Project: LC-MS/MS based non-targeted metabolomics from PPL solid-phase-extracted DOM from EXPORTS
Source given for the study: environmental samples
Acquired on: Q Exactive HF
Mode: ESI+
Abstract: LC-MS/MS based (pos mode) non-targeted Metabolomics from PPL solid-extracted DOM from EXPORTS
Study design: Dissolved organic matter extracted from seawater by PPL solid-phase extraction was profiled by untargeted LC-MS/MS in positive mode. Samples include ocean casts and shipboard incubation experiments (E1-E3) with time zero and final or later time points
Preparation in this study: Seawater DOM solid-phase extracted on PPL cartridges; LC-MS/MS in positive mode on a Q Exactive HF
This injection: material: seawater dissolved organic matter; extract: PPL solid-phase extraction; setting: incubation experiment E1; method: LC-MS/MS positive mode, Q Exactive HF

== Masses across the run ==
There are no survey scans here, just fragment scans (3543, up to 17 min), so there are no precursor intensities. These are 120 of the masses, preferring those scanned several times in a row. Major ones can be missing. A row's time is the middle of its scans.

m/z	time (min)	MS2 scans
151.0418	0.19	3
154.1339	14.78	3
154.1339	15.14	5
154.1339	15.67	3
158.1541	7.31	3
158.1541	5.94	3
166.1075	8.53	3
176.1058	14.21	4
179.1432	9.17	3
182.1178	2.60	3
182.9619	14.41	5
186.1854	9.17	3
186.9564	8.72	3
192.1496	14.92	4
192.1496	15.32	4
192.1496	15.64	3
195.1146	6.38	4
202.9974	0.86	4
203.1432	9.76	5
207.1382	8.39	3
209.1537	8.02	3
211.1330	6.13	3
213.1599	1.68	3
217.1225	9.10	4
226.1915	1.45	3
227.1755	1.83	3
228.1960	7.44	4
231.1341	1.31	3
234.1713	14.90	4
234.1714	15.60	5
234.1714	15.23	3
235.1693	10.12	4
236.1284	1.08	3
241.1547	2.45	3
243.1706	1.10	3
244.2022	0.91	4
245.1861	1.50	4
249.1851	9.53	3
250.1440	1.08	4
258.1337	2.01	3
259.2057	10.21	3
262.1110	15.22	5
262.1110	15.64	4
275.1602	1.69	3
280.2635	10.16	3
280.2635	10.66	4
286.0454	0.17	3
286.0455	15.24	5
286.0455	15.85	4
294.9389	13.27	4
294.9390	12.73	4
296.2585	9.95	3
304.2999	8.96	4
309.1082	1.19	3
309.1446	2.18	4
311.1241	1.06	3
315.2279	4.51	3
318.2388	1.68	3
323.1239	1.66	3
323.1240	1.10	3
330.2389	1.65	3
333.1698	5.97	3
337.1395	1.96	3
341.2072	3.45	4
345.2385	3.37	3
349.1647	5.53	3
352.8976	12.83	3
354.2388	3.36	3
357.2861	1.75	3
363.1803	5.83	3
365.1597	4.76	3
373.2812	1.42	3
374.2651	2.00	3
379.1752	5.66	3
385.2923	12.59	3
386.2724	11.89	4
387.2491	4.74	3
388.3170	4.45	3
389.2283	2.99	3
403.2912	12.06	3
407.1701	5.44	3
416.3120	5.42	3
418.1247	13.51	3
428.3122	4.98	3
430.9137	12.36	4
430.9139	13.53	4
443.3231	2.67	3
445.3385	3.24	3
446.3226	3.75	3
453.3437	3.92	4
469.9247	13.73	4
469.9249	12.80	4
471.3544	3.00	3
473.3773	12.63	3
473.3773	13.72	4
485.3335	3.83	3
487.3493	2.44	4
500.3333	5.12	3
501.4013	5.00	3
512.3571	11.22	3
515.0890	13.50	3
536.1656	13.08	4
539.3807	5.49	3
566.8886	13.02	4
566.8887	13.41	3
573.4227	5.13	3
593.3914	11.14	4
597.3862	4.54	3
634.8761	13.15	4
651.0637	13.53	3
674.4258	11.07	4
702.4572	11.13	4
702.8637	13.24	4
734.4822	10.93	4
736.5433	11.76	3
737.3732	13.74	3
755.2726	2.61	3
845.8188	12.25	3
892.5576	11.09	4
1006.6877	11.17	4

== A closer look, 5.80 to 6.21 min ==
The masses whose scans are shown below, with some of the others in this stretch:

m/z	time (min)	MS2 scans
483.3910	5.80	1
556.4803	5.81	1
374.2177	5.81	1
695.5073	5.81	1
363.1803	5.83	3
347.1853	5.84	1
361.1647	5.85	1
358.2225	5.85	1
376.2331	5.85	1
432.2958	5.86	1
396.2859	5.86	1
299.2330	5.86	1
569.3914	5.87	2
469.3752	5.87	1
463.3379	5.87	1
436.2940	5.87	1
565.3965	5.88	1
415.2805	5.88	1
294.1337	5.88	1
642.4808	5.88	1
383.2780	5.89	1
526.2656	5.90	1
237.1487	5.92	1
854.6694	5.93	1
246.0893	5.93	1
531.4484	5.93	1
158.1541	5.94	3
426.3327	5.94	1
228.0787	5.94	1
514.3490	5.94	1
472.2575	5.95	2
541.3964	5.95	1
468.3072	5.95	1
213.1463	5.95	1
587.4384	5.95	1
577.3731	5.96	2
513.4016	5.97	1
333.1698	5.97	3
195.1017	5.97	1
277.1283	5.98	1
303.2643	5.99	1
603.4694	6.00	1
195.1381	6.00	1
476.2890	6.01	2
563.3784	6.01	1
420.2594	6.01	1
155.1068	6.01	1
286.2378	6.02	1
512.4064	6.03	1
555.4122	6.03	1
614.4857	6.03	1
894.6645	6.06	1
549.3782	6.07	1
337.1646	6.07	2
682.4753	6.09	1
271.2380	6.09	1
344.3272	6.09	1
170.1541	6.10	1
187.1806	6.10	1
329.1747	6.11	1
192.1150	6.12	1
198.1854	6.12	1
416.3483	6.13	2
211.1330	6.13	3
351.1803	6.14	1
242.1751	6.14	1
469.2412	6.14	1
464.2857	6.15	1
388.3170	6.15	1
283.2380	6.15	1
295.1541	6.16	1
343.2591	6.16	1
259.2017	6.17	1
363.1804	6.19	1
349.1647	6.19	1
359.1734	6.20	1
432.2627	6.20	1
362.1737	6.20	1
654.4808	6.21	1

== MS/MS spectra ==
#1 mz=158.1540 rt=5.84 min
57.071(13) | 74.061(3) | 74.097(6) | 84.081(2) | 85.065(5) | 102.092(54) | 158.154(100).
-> Ion C9H20NO+, likely [M+H]+ of C9H19NO; structure open. (p = 0.95)

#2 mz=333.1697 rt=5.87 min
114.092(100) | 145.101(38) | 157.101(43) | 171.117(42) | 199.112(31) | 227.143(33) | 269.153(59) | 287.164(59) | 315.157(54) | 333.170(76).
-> Ion C19H25O5+, likely [M+H]+ of C19H24O5; structure open. (p = 0.75)

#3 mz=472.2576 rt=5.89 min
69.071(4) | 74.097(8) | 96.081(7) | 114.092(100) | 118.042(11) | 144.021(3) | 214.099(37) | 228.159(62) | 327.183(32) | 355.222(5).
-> Low-mass fragments fit 114.092 C6H12NO+, 96.081 C6H10N+, 74.097 C4H12N+.

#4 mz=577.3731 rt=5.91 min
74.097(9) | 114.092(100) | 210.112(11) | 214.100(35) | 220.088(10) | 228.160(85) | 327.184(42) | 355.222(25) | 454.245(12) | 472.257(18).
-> Low-mass fragments fit 114.092 C6H12NO+, 74.097 C4H12N+.

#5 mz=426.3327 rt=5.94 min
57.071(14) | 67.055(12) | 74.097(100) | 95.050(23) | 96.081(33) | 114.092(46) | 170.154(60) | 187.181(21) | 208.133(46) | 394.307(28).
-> Candidate ion formulas, none certain: C23H44N3O4+ 0.61. Top candidate: [M+H]+ of C23H43N3O4. Precursor loses CH4O to 394.307. Low-mass fragments fit 170.154 C10H20NO+, 114.092 C6H12NO+, 96.081 C6H10N+, 95.050 C6H7O+, 74.097 C4H12N+.

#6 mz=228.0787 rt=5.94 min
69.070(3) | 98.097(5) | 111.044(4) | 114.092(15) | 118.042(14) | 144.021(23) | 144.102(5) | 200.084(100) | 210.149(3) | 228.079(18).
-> Tentative composition C11H15ClNO2+. (p = 0.87)

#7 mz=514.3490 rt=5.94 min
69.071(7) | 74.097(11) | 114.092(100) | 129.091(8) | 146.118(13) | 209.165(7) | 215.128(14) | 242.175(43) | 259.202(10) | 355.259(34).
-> Tentatively COC(=O)CCCCCNC(=O)CCCCCNC(=O)CCCCCNC(=O)CCCCC(=O)OC or a related isomer (C26H47N3O7, [M+H]+). (p = 0.52). Likely class: Fatty Acyls.
Chance of each structure for C26H47N3O7 [M+H]+:
- COC(=O)CCCCCNC(=O)CCCCCNC(=O)CCCCCNC(=O)CCCCC(=O)OC, p=0.39
- not listed, p=0.61

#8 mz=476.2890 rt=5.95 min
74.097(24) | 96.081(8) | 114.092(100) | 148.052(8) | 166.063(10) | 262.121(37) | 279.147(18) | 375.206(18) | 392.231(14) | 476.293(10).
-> Low-mass fragments fit 114.092 C6H12NO+, 96.081 C6H10N+, 74.097 C4H12N+.

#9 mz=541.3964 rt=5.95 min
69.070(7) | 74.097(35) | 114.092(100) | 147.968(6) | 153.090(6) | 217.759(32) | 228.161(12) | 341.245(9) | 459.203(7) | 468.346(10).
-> Low-mass fragments fit 114.092 C6H12NO+, 74.097 C4H12N+, 69.070 C5H9+.

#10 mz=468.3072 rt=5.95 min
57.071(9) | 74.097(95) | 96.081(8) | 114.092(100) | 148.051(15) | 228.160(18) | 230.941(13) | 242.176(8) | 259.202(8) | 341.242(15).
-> Candidate ion formulas, none certain: C24H42N3O6+ 0.47. Low-mass fragments fit 114.092 C6H12NO+, 96.081 C6H10N+, 74.097 C4H12N+.

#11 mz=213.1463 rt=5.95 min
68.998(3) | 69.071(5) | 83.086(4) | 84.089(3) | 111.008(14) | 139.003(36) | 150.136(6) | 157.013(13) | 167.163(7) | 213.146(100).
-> The ion is C10H22NaO3+. This ion alone may not settle the call.

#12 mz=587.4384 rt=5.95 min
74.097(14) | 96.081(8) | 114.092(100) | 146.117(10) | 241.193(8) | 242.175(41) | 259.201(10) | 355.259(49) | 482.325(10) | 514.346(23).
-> Ion C30H59N4O7+, likely [M+NH4]+ of C30H55N3O7; structure open. (p = 0.94)

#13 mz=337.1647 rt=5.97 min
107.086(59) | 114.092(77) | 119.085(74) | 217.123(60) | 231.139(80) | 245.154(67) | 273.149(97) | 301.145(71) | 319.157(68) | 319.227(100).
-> The ion is C18H25O6+. (p = 1.00)

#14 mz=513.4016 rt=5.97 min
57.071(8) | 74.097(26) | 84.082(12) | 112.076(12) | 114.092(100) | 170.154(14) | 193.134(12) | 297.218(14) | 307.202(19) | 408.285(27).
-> Low-mass fragments fit 170.154 C10H20NO+, 114.092 C6H12NO+, 112.076 C6H10NO+, 84.082 C5H10N+.

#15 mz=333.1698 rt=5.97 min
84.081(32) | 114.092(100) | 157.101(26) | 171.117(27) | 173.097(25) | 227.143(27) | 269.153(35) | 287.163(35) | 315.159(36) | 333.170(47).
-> Precursor loses C6H10O5 to 171.117. Low-mass fragments fit 171.117 C13H15+, 114.092 C6H12NO+, 84.081 C5H10N+.

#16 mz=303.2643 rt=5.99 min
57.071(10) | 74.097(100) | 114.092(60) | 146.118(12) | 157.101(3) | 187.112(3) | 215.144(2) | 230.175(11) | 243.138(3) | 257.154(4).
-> Tentative composition C16H35N2O3+. (p = 0.75)

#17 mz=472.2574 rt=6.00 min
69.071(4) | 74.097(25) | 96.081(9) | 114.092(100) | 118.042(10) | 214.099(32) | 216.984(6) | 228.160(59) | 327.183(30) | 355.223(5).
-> Low-mass fragments fit 114.092 C6H12NO+, 96.081 C6H10N+, 74.097 C4H12N+.

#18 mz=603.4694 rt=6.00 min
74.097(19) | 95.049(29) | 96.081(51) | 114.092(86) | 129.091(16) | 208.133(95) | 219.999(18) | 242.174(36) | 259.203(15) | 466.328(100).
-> Low-mass fragments fit 129.091 C7H13O2+, 114.092 C6H12NO+, 96.081 C6H10N+, 95.049 C6H7O+.

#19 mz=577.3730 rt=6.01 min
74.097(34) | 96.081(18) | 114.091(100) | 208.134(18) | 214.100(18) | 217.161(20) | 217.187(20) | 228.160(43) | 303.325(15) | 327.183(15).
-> Low-mass fragments fit 114.091 C6H12NO+, 96.081 C6H10N+, 74.097 C4H12N+.

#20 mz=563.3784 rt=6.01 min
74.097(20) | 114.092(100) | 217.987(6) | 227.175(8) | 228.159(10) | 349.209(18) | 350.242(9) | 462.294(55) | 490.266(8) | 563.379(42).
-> Low-mass fragments fit 114.092 C6H12NO+, 74.097 C4H12N+.

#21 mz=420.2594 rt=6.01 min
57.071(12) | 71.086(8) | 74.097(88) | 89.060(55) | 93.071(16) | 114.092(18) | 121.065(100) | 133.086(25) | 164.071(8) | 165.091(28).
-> The ion is C20H38NO8+. (p = 0.99) Likely class: Phenol ethers.

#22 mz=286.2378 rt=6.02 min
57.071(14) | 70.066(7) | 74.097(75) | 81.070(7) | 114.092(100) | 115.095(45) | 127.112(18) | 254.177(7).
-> Ion C16H32NO3+, likely [M+H]+ of C16H31NO3; structure open. (p = 0.72)

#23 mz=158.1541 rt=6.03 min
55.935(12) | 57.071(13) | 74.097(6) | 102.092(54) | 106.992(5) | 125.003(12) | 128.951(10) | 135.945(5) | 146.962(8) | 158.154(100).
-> Ion C9H20NO+, likely [M+H]+ of C9H19NO; structure open. (p = 0.87).
Chance of each structure for C9H19NO [M+H]+:
- 3-methyl-N-(2-methylpropyl)butanamide, CC(C)CNC(=O)CC(C)C, p=0.06
- N-(2-methylpropyl)pentanamide, CCCCC(=O)NCC(C)C, p=0.06
- N,N-dibutylformamide, CCCCN(C=O)CCCC, p=0.05
- not listed, p=0.83

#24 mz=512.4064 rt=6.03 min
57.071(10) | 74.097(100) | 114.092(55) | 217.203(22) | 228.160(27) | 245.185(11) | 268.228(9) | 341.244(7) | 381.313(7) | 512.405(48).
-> Candidate ion formulas, none certain: C28H54N3O5+ 0.23. Low-mass fragments fit 114.092 C6H12NO+, 74.097 C4H12N+.

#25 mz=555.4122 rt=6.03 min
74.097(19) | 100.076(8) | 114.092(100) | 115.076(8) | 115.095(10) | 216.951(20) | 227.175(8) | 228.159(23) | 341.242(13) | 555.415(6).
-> Ion C29H55N4O6+, likely [M+H]+ of C29H54N4O6; structure open. (p = 0.89).
Chance of each structure for C29H54N4O6 [M+H]+:
- CCCCC(=O)NCCCCCC(=O)NCCCCCC(=O)NCCCCCC(=O)NCCCCCC(=O)O (in silico), p=0.16
- not listed, p=0.84

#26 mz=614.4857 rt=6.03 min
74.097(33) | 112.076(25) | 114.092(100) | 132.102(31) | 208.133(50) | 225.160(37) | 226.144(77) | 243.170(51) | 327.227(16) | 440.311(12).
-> Low-mass fragments fit 132.102 C6H14NO2+, 114.092 C6H12NO+, 112.076 C6H10NO+, 74.097 C4H12N+.

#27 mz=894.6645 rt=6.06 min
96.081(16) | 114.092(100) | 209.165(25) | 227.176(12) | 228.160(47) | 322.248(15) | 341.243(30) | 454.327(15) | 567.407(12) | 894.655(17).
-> Low-mass fragments fit 114.092 C6H12NO+, 96.081 C6H10N+.

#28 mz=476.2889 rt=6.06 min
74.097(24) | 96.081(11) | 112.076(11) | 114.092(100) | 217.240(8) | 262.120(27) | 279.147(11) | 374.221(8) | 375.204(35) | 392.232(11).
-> Low-mass fragments fit 114.092 C6H12NO+, 112.076 C6H10NO+, 96.081 C6H10N+, 74.097 C4H12N+.

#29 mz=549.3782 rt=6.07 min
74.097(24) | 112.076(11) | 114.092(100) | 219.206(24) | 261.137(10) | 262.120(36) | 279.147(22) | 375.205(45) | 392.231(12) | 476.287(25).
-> Low-mass fragments fit 114.092 C6H12NO+, 112.076 C6H10NO+, 74.097 C4H12N+.

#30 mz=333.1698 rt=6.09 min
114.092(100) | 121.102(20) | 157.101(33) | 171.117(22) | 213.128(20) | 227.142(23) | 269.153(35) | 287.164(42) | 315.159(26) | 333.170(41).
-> Ion C19H25O5+, likely [M+H]+ of C19H24O5; structure open. (p = 0.76)

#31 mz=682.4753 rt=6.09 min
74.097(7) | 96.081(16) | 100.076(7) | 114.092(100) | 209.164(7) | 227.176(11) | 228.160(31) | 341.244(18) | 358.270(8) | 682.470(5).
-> Low-mass fragments fit 114.092 C6H12NO+, 100.076 C5H10NO+, 96.081 C6H10N+, 74.097 C4H12N+.

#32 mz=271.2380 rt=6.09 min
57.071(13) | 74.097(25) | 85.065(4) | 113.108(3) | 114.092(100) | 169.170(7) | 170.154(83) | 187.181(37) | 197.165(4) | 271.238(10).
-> The ion is C15H31N2O2+. (p = 1.00) Likely class: Fatty Acyls.

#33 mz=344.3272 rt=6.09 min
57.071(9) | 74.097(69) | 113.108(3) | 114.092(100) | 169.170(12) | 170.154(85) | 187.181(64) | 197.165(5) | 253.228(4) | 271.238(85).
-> Low-mass fragments fit 169.170 C10H21N2+, 114.092 C6H12NO+, 74.097 C4H12N+.

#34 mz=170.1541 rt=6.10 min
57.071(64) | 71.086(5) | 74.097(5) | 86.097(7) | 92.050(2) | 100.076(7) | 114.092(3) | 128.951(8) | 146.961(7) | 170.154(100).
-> Ion C10H20NO+, likely [M+H]+ of C10H19NO; structure open. (p = 0.75)

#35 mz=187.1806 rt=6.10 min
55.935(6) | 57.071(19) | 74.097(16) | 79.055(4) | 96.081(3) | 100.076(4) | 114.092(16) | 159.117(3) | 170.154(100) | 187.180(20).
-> Elutes with scan 34, and together they fit one molecule, C10H19NO, as [M+H]+ there and [M+NH4]+ here. That would make the ion C10H23N2O+.

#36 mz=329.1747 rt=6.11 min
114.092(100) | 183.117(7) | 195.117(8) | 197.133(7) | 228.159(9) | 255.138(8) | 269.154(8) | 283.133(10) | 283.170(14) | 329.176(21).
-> The ion is C20H25O4+. Much of the strong signal is not assigned to this ion.

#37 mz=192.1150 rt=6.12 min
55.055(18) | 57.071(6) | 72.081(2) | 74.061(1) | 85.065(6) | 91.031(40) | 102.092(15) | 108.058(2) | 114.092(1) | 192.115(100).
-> Ion C9H19ClNO+, likely [M+H]+ of C9H18ClNO; structure open. (p = 0.97).
Chance of each structure for C9H18ClNO [M+H]+:
- N-(4-chlorobutyl)pentanamide, CCCCC(=O)NCCCCCl, p=0.43
- N-(4-chlorobutyl)-3-methylbutanamide, CC(C)CC(=O)NCCCCCl, p=0.18
- not listed, p=0.39

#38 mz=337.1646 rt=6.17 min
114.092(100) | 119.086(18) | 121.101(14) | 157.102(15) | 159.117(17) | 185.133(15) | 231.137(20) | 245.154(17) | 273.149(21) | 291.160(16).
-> Ion C18H25O6+, likely [M+H]+ of C18H24O6; structure open. (p = 0.93)

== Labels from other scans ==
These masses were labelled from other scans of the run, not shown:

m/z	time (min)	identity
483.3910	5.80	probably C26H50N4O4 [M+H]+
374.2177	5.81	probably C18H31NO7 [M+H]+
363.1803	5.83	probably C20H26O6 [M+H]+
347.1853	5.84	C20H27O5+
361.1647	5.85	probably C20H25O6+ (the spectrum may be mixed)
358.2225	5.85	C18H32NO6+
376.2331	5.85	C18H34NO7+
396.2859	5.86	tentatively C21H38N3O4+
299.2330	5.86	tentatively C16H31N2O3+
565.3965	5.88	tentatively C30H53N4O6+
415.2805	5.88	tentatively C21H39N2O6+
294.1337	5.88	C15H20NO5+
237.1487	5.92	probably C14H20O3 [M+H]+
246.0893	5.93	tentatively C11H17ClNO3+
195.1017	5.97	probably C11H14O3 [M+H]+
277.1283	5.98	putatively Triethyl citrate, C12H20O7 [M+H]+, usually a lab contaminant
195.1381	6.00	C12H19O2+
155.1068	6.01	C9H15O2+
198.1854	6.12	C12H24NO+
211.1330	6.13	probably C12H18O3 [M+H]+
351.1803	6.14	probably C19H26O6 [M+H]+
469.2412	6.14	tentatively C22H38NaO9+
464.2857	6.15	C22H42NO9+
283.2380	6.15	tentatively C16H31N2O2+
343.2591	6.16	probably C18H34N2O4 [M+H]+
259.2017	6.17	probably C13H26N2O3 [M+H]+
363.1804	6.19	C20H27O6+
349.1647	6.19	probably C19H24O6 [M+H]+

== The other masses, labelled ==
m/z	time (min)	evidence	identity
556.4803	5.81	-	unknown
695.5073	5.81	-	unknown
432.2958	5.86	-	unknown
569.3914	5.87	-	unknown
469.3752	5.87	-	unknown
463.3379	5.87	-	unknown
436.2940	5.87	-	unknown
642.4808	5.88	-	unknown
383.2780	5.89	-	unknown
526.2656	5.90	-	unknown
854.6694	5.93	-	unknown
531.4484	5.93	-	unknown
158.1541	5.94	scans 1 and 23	probably C9H19NO [M+H]+
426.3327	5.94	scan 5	unknown
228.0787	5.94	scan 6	tentatively C11H15ClNO2+
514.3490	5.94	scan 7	tentatively COC(=O)CCCCCNC(=O)CCCCCNC(=O)CCCCCNC(=O)CCCCC(=O)OC or an isomer, C26H47N3O7 [M+H]+, usually a lab contaminant
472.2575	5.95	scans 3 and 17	unknown
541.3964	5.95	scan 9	unknown
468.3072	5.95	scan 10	unknown
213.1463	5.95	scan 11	probably C10H22NaO3+
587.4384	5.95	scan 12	probably C30H55N3O7 [M+NH4]+
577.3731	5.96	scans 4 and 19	unknown
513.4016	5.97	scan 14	unknown
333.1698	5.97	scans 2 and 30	probably C19H24O5 [M+H]+
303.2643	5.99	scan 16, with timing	probably [M+NH4]+ of the molecule that gives 286.2378 (C16H31NO3)
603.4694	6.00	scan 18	unknown
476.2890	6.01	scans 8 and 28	unknown
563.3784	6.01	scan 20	unknown
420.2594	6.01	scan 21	C20H38NO8+
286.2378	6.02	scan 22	probably C16H31NO3 [M+H]+
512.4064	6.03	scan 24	unknown
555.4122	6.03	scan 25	probably C29H54N4O6 [M+H]+
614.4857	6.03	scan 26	unknown
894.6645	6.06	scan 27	unknown
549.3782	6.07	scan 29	unknown
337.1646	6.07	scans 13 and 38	probably C18H24O6 [M+H]+
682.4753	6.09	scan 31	unknown
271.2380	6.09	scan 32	C15H31N2O2+
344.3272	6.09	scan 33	unknown
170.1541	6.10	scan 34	probably C10H19NO [M+H]+
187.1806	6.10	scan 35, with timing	probably [M+NH4]+ of the molecule that gives 170.1541 (C10H19NO)
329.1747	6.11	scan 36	probably C20H25O4+ (the spectrum may be mixed)
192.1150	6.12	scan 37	probably C9H18ClNO [M+H]+
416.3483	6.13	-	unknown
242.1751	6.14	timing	probably [M+H-NH3]+ of the molecule that gives 259.2017 (C13H26N2O3)
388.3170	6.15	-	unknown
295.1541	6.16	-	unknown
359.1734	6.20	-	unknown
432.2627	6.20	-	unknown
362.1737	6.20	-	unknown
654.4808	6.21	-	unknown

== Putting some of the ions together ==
- At 6.02 min, 2 masses probably come from one molecule, C16H31NO3: 286.2378 [M+H]+ and 303.2643 [M+NH4]+.
- At 6.10 min, 2 masses probably come from one molecule, C10H19NO: 170.1541 [M+H]+ and 187.1806 [M+NH4]+.
- At 6.17 min, 2 masses probably come from one molecule, C13H26N2O3: 259.2017 [M+H]+ and 242.1751 [M+H-NH3]+.